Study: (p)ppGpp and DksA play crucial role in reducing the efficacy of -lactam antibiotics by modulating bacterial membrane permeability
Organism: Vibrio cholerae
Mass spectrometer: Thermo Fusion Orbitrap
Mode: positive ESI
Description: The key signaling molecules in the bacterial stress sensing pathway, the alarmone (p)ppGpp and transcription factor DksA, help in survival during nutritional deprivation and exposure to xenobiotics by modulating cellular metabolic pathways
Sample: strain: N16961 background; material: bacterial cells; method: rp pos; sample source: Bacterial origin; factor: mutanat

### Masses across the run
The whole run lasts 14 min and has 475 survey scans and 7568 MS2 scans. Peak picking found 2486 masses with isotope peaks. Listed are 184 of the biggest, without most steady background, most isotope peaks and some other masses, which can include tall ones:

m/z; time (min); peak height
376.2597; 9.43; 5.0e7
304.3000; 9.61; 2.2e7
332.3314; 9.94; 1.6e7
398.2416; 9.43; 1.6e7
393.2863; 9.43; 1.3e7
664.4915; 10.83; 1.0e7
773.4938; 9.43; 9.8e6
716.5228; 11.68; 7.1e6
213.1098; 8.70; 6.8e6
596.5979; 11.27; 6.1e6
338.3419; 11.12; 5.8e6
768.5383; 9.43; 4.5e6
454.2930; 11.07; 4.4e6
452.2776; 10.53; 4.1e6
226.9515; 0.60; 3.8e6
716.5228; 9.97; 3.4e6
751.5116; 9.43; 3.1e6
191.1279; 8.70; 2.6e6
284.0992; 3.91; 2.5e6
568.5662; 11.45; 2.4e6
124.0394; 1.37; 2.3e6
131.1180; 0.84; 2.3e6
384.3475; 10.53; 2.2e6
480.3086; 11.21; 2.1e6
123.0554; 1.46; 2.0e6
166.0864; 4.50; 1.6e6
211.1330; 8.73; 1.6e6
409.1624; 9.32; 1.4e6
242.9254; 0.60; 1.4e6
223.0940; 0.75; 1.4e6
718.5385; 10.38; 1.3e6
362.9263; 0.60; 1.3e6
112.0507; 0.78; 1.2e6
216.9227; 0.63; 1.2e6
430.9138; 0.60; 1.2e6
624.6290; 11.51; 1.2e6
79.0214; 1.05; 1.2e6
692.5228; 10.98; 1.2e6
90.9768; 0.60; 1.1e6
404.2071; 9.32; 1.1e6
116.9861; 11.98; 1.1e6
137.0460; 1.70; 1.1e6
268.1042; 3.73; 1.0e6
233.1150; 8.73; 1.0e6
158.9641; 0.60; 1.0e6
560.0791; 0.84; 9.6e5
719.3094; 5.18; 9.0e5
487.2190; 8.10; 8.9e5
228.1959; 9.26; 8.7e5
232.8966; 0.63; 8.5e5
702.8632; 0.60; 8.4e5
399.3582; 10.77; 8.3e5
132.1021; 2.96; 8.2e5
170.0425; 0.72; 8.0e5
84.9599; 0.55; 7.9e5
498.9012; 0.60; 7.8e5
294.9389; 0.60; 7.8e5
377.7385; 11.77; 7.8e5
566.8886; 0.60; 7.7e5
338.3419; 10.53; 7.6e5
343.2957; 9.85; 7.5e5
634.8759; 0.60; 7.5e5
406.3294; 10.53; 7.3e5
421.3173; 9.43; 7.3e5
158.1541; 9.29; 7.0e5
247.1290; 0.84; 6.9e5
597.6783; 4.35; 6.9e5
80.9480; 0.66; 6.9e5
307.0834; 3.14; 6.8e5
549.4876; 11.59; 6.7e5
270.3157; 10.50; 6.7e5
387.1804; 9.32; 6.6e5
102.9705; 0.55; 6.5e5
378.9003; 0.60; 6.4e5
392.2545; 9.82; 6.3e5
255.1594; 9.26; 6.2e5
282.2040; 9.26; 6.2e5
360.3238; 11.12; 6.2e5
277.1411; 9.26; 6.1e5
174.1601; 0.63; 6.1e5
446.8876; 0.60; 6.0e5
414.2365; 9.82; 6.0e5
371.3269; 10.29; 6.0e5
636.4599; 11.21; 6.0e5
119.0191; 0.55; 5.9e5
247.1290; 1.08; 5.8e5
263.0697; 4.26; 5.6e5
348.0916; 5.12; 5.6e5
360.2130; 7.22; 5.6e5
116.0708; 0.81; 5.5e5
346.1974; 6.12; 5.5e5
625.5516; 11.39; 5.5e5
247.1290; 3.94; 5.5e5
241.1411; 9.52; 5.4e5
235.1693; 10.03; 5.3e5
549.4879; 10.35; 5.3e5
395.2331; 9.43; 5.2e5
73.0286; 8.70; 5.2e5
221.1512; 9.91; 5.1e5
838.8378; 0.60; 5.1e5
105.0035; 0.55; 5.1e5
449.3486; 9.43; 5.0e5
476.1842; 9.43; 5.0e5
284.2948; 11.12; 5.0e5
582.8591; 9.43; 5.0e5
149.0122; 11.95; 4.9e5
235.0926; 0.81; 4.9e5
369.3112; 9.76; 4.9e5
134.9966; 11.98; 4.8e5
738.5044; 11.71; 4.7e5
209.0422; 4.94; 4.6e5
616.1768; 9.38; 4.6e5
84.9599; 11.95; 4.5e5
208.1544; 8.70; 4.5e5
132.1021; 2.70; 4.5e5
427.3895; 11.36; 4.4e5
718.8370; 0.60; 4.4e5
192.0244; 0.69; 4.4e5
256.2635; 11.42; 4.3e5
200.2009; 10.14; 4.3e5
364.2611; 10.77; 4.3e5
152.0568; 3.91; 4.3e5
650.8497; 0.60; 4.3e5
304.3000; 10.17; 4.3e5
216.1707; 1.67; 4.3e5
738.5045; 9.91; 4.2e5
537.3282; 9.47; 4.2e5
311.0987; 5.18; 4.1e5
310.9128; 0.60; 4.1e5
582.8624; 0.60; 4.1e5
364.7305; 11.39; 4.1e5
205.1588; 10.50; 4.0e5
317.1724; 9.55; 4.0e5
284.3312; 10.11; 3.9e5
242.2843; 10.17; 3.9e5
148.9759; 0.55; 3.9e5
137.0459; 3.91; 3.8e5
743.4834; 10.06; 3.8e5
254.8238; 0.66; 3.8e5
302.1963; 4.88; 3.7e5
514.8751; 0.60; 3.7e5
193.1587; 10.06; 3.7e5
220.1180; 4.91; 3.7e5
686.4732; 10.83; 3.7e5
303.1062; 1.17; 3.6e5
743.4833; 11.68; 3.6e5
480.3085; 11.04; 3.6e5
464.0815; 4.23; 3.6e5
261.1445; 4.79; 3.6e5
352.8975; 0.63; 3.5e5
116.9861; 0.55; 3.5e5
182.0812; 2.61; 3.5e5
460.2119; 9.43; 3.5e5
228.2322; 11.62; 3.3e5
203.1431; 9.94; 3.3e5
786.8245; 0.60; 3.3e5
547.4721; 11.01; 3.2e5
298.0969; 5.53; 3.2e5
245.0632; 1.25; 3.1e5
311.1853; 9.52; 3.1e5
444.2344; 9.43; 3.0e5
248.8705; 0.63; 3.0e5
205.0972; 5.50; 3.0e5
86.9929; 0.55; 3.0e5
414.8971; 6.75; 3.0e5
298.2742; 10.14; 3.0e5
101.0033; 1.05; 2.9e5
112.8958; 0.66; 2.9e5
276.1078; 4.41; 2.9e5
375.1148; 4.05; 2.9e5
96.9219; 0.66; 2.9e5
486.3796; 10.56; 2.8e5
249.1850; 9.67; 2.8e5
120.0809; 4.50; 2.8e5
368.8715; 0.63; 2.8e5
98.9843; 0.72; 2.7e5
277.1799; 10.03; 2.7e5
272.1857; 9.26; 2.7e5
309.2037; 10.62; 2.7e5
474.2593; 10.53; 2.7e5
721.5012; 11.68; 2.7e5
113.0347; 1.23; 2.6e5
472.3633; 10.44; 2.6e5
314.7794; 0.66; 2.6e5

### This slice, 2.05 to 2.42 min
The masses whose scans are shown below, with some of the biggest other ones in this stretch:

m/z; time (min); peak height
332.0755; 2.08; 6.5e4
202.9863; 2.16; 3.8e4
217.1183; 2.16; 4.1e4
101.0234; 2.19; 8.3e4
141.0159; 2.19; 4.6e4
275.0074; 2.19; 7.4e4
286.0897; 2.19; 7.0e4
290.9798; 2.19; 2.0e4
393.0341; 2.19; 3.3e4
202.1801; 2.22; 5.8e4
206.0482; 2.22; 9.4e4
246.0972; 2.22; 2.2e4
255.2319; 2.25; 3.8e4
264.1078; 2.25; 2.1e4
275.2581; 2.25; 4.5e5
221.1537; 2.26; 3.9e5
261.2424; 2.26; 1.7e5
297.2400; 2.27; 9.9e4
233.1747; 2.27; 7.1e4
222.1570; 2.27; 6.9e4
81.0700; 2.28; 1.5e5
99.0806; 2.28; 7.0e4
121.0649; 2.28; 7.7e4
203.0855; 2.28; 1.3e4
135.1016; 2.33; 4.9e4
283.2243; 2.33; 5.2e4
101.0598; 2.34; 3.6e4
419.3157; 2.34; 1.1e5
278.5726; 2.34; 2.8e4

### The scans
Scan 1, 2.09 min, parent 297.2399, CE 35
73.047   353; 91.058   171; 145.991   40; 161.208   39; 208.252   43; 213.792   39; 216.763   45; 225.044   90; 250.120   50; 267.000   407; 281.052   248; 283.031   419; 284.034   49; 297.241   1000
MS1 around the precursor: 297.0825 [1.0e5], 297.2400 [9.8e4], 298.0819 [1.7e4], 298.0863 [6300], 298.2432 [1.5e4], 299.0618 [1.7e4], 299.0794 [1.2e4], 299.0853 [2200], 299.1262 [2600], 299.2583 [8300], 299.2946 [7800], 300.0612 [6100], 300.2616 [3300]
The ion is C16H34NaO3+. This ion alone may not settle the call. Some main peaks are unassigned, so the spectrum may be mixed. The spectrum may be mixed.

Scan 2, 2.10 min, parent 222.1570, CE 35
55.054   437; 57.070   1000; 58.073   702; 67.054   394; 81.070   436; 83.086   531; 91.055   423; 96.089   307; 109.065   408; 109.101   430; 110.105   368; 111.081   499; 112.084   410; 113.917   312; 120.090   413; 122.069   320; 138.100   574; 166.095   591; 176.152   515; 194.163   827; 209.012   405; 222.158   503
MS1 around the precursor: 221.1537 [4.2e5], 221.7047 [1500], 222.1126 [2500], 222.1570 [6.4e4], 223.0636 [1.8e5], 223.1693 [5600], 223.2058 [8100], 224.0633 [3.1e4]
The ion is C14H21O2+. The selected precursor is its M+1 isotope peak.

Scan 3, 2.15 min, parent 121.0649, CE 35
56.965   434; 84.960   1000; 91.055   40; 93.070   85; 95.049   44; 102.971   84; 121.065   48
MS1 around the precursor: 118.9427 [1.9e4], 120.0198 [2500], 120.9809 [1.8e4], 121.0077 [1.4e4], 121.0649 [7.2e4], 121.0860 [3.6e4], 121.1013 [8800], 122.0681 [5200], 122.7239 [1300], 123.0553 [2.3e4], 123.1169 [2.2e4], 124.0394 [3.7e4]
Tentative composition C8H9O+. This spectrum alone may not be enough to confirm it. Some main peaks are unassigned, so the spectrum may be mixed. The spectrum may be mixed.

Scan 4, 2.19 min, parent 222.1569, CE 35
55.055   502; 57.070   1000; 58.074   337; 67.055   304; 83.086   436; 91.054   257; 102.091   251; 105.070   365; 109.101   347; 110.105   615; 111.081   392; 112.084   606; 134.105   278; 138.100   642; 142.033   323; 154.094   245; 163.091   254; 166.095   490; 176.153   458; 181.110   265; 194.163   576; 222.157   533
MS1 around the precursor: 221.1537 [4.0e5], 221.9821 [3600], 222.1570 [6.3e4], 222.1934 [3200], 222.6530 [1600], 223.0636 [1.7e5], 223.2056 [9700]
The ion is C14H21O2+. The selected precursor is its M+1 isotope peak.

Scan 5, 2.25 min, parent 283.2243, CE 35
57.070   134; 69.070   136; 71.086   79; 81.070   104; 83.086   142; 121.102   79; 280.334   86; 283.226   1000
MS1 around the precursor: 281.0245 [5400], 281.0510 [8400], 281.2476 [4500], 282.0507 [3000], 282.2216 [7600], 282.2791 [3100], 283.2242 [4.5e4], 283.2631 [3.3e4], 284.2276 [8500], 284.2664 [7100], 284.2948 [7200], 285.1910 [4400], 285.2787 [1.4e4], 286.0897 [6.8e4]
C15H32NaO3+; most likely C15H32O3 as [M+Na]+. No structure assigned. Confidence 0.90. Likely class: Organooxygen compounds. This ion alone may not settle the call.
Peak formulas, by exact mass: m/z 57.070 C4H9+; m/z 69.070 C5H9+; m/z 71.086 C5H11+; m/z 81.070 C6H9+; m/z 83.086 C6H11+; m/z 121.102 C9H13+; m/z 283.226 C15H32NaO3+ (precursor)

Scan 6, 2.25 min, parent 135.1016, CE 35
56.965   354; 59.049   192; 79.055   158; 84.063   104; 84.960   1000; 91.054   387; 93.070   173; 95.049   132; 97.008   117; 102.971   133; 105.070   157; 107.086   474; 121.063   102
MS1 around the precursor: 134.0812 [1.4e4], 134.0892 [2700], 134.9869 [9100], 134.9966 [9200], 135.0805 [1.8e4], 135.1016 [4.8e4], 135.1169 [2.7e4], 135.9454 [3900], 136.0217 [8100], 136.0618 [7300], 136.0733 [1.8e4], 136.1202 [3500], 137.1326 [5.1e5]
Tentative composition C6H15O3+. Some main peaks are unassigned, so the spectrum may be mixed. The spectrum may be mixed.

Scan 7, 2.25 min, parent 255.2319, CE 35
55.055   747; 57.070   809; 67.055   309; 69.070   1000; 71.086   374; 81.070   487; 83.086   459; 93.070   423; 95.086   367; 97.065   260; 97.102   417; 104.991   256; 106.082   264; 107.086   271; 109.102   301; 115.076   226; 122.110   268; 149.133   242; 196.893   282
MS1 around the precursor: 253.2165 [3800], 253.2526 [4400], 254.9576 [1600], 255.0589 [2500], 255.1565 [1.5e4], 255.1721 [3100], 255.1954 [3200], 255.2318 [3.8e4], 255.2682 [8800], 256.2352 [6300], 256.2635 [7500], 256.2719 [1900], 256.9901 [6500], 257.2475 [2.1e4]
The ion is C16H31O2+. Confidence 1.00.
Peak formulas, by exact mass: m/z 55.055 C4H7+; m/z 57.070 C4H9+; m/z 67.055 C5H7+; m/z 69.070 C5H9+; m/z 71.086 C5H11+; m/z 81.070 C6H9+; m/z 83.086 C6H11+; m/z 93.070 C7H9+; m/z 95.086 C7H11+; m/z 97.065 C6H9O+; m/z 97.102 C7H13+; m/z 107.086 C8H11+; m/z 109.102 C8H13+; m/z 115.076 C6H11O2+

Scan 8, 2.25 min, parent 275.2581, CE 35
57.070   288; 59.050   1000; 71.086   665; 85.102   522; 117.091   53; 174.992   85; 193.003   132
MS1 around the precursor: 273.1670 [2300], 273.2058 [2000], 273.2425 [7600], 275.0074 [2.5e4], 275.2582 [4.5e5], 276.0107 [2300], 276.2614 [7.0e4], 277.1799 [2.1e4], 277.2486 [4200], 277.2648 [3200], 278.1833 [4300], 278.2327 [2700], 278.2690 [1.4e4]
C16H35O3+; most likely C16H34O3 as [M+H]+. No structure assigned. Confidence 0.98.
Ranked candidates for C16H34O3 [M+H]+: 1-(1-decoxypropan-2-yloxy)propan-2-ol, CCCCCCCCCCOCC(C)OCC(C)O: 0.11; CC(C)CCCC(C)CCOCC(C)OCC(C)O (in silico): 0.08; none of these: 0.81
Peak formulas, by exact mass: m/z 57.070 C4H9+; m/z 59.050 C3H7O+; m/z 71.086 C5H11+; m/z 85.102 C6H13+; m/z 117.091 C6H13O2+

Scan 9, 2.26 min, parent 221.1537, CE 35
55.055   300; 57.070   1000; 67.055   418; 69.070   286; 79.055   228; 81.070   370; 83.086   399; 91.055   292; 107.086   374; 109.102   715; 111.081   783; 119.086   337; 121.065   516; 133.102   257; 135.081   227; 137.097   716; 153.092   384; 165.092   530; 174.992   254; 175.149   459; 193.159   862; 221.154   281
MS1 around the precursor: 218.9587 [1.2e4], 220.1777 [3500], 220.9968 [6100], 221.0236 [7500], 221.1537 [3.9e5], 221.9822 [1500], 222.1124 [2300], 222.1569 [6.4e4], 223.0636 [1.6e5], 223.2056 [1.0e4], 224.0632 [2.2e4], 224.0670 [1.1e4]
The ion is C14H21O2+. Confidence 1.00.
Peak formulas, by exact mass: m/z 55.055 C4H7+; m/z 57.070 C4H9+; m/z 67.055 C5H7+; m/z 69.070 C5H9+; m/z 79.055 C6H7+; m/z 81.070 C6H9+; m/z 83.086 C6H11+; m/z 91.055 C7H7+; m/z 107.086 C8H11+; m/z 109.102 C8H13+; m/z 111.081 C7H11O+; m/z 119.086 C9H11+; m/z 121.065 C8H9O+; m/z 133.102 C10H13+; m/z 135.081 C9H11O+; m/z 137.097 C9H13O+; m/z 153.092 C9H13O2+; m/z 165.092 C10H13O2+; m/z 175.149 C13H19+; m/z 193.159 C13H21O+; m/z 221.154 C14H21O2+ (precursor)

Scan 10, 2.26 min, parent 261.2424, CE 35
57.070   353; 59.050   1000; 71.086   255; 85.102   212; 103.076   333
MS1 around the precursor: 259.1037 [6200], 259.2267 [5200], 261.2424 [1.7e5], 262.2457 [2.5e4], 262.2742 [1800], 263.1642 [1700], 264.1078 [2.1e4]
C15H33O3+; most likely C15H32O3 as [M+H]+. No structure assigned. Confidence 0.97.
Ranked candidates for C15H32O3 [M+H]+: 1-[2-(2-methoxyethoxy)ethoxy]decane, CCCCCCCCCCOCCOCCOC: 0.45; none of these: 0.55
Peak formulas, by exact mass: m/z 57.070 C4H9+; m/z 59.050 C3H7O+; m/z 71.086 C5H11+; m/z 85.102 C6H13+; m/z 103.076 C5H11O2+

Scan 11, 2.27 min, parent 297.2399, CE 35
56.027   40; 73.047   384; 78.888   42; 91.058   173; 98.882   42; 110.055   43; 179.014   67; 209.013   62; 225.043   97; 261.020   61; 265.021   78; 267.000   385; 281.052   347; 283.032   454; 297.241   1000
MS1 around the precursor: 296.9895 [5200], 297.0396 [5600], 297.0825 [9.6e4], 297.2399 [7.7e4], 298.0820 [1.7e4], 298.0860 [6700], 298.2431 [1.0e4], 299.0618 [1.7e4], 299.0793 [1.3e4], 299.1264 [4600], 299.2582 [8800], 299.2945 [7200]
The ion is C16H34NaO3+. This ion alone may not settle the call. Some main peaks are unassigned, so the spectrum may be mixed. The spectrum may be mixed.

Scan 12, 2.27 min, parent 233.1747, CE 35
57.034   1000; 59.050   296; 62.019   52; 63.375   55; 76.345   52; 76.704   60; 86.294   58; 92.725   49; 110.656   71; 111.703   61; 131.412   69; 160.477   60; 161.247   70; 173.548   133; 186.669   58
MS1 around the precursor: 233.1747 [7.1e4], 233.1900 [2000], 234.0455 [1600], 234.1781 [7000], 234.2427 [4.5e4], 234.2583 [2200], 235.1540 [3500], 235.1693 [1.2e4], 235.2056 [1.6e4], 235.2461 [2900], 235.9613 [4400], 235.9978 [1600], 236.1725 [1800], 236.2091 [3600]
The ion is C12H25O4+. Confidence 0.94.
Ranked candidates: CC=COC(C)COCC(C)OCC(C)O as [M+H]+ (in silico): 0.06; Tetrapropylene glycol, CC(O)COC(C)COC(C)COC(C)CO as [M+H-H2O]+: 0.04; none of these: 0.90
Peak formulas, by exact mass: m/z 57.034 C3H5O+; m/z 59.050 C3H7O+

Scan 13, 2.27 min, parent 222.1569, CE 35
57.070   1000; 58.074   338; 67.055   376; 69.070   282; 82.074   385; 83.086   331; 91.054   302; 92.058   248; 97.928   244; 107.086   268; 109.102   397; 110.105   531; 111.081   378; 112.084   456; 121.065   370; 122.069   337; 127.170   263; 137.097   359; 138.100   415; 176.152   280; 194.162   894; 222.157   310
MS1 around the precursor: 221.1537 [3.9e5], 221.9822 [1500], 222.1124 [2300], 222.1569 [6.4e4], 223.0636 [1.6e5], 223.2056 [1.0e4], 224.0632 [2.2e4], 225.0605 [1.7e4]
The ion is C14H21O2+. The selected precursor is its M+1 isotope peak.

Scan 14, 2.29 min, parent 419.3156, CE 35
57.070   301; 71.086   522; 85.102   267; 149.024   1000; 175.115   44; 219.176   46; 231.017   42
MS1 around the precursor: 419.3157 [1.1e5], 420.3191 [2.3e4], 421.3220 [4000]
Formula C26H42O4 ([M+H]+), rings plus double bonds: 6. No structure assigned.
Peak formulas, by exact mass: m/z 57.070 C4H9+; m/z 71.086 C5H11+; m/z 85.102 C6H13+; m/z 149.024 C8H5O3+; m/z 219.176 C15H23O+

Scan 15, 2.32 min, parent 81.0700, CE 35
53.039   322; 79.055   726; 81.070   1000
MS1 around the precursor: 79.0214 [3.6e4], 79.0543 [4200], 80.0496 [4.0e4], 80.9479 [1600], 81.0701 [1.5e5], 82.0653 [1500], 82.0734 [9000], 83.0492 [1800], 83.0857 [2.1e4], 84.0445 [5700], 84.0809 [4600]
The ion is C6H9+.

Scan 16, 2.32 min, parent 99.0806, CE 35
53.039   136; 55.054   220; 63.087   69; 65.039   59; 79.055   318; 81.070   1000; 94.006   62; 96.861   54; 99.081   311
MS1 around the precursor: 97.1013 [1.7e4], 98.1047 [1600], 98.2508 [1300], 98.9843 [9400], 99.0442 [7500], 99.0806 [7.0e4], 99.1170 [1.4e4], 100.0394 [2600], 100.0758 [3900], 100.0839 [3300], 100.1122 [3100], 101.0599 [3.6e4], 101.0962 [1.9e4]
C6H11O+; most likely C6H10O as [M+H]+. No structure assigned. Confidence 0.77.
Ranked candidates for C6H10O [M+H]+: Cyclohexanone, O=C1CCCCC1: 0.21; 3-methylcyclopentanone, CC1CCC(=O)C1: 0.08; 4-hexen-3-one, CC=CC(=O)CC: 0.07; none of these: 0.64
Peak formulas, by exact mass: m/z 53.039 C4H5+; m/z 55.054 C4H7+; m/z 65.039 C5H5+; m/z 81.070 C6H9+; m/z 99.081 C6H11O+ (precursor)

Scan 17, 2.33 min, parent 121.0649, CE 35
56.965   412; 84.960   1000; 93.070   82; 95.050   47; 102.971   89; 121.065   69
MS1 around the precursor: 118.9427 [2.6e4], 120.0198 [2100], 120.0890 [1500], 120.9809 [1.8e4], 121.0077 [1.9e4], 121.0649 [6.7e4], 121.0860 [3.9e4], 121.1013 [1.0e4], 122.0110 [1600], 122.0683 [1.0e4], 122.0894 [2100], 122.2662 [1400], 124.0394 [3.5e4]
The ion is C8H9O+. Possibly formed in the source. Some main peaks are unassigned, so the spectrum may be mixed. The spectrum may be mixed.

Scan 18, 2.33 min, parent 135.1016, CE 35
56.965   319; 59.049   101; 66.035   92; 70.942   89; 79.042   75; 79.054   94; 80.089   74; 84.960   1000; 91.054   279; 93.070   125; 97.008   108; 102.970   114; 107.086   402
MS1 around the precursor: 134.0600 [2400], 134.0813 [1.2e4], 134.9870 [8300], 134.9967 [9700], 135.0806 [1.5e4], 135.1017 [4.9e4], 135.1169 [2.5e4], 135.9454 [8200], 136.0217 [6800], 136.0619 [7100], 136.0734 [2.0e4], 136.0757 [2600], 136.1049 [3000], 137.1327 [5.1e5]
Tentative composition C6H15O3+. Some main peaks are unassigned, so the spectrum may be mixed. The spectrum may be mixed.

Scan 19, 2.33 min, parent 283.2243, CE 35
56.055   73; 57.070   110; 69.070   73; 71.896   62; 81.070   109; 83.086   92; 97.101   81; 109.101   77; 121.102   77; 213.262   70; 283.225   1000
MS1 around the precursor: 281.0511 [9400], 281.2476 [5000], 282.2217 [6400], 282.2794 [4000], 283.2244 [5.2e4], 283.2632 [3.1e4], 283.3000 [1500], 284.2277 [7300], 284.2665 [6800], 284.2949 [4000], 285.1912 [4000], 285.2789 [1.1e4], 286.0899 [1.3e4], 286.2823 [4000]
C15H32NaO3+; most likely C15H32O3 as [M+Na]+. No structure assigned. This ion alone may not settle the call. Confidence 0.90.
Peak formulas, by exact mass: m/z 57.070 C4H9+; m/z 69.070 C5H9+; m/z 81.070 C6H9+; m/z 83.086 C6H11+; m/z 97.101 C7H13+; m/z 109.101 C8H13+; m/z 121.102 C9H13+; m/z 283.225 C15H32NaO3+ (precursor)

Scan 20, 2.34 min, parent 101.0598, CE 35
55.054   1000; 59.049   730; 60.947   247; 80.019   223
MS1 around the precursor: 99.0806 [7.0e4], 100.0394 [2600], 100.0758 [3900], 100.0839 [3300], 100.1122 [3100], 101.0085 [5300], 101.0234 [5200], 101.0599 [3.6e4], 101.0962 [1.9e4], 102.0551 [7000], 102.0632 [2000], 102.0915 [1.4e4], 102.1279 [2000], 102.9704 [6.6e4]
C5H9O2+; most likely C5H8O2 as [M+H]+. No structure assigned. Confidence 0.77.
Ranked candidates for C5H8O2 [M+H]+: CCC(=O)C(C)=O: 0.33; Acetylacetone, CC(=O)CC(C)=O: 0.09; Allyl acetate, C=CCOC(C)=O: 0.05; none of these: 0.53
Peak formulas, by exact mass: m/z 55.054 C4H7+; m/z 59.049 C3H7O+

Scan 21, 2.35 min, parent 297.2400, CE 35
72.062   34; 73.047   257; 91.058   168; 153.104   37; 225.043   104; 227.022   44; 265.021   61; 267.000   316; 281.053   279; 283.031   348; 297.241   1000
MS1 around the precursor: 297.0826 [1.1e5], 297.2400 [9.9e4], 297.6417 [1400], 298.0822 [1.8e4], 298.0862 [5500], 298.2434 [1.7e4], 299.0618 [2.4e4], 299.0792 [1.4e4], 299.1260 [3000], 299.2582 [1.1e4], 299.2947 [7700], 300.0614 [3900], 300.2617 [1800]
The ion is C16H34NaO3+. This ion alone may not settle the call. Some main peaks are unassigned, so the spectrum may be mixed. The spectrum may be mixed.

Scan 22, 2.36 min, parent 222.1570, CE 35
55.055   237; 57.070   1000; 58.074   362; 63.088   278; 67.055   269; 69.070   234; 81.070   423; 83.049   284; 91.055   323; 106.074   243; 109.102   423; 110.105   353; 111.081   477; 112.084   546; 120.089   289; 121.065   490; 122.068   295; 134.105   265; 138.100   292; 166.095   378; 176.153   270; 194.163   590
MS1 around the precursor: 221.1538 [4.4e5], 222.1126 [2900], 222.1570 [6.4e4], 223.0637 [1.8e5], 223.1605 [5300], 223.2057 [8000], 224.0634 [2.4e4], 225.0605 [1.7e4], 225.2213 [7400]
The ion is C14H21O2+. The selected precursor is its M+1 isotope peak.

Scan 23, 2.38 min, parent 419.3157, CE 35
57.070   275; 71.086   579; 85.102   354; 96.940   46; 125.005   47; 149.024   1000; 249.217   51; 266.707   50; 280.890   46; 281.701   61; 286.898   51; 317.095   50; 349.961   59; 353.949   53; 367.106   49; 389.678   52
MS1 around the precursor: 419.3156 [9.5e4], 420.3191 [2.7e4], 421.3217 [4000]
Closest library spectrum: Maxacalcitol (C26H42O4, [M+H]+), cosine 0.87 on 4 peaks; too weak to name it. Tentative formulas, best first: C26H43O4+ 0.85. If right, neutral C26H42O4, [M+H]+. Assuming C26H43O4+: fragment formulas: 149.024 C8H5O3+, 85.102 C6H13+, 71.086 C5H11+, 57.070 C4H9+.

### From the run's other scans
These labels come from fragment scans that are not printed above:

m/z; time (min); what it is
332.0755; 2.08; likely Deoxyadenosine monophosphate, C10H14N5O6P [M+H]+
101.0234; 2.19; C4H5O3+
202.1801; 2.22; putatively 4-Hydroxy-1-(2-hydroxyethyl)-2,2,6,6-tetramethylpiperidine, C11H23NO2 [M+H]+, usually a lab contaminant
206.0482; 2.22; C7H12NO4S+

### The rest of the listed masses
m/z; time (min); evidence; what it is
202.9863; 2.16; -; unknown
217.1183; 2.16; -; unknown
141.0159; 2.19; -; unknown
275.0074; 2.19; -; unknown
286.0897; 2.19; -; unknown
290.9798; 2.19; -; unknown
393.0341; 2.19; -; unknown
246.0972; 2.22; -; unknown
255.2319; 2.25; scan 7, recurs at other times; C16H31O2+ (perhaps background, or a peak's tail)
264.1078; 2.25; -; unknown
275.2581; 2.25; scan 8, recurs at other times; probably C16H34O3 [M+H]+ (perhaps background, or a peak's tail)
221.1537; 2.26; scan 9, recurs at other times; C14H21O2+ (perhaps background, or a peak's tail)
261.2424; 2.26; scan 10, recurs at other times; probably C15H32O3 [M+H]+ (perhaps background, or a peak's tail)
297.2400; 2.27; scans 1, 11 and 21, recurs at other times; probably C16H34NaO3+ (the spectrum may be mixed) (perhaps background, or a peak's tail)
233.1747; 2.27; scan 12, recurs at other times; C12H25O4+ (perhaps background, or a peak's tail)
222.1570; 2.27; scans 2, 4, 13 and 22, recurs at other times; perhaps an isotope peak of C14H21O2+ (perhaps background, or a peak's tail)
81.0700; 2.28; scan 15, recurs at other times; probably C6H9+ (perhaps background, or a peak's tail)
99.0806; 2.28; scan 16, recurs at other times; probably C6H10O [M+H]+ (perhaps background, or a peak's tail)
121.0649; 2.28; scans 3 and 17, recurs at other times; tentatively C8H9O+ (the spectrum may be mixed) (perhaps background, or a peak's tail)
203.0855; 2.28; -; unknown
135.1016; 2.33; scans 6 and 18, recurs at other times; tentatively C6H15O3+ (the spectrum may be mixed) (perhaps background, or a peak's tail)
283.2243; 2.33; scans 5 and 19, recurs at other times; probably C15H32O3 [M+Na]+ (perhaps background, or a peak's tail)
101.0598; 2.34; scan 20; probably C5H8O2 [M+H]+
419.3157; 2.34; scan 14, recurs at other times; probably C26H42O4 [M+H]+ (perhaps background, or a peak's tail)
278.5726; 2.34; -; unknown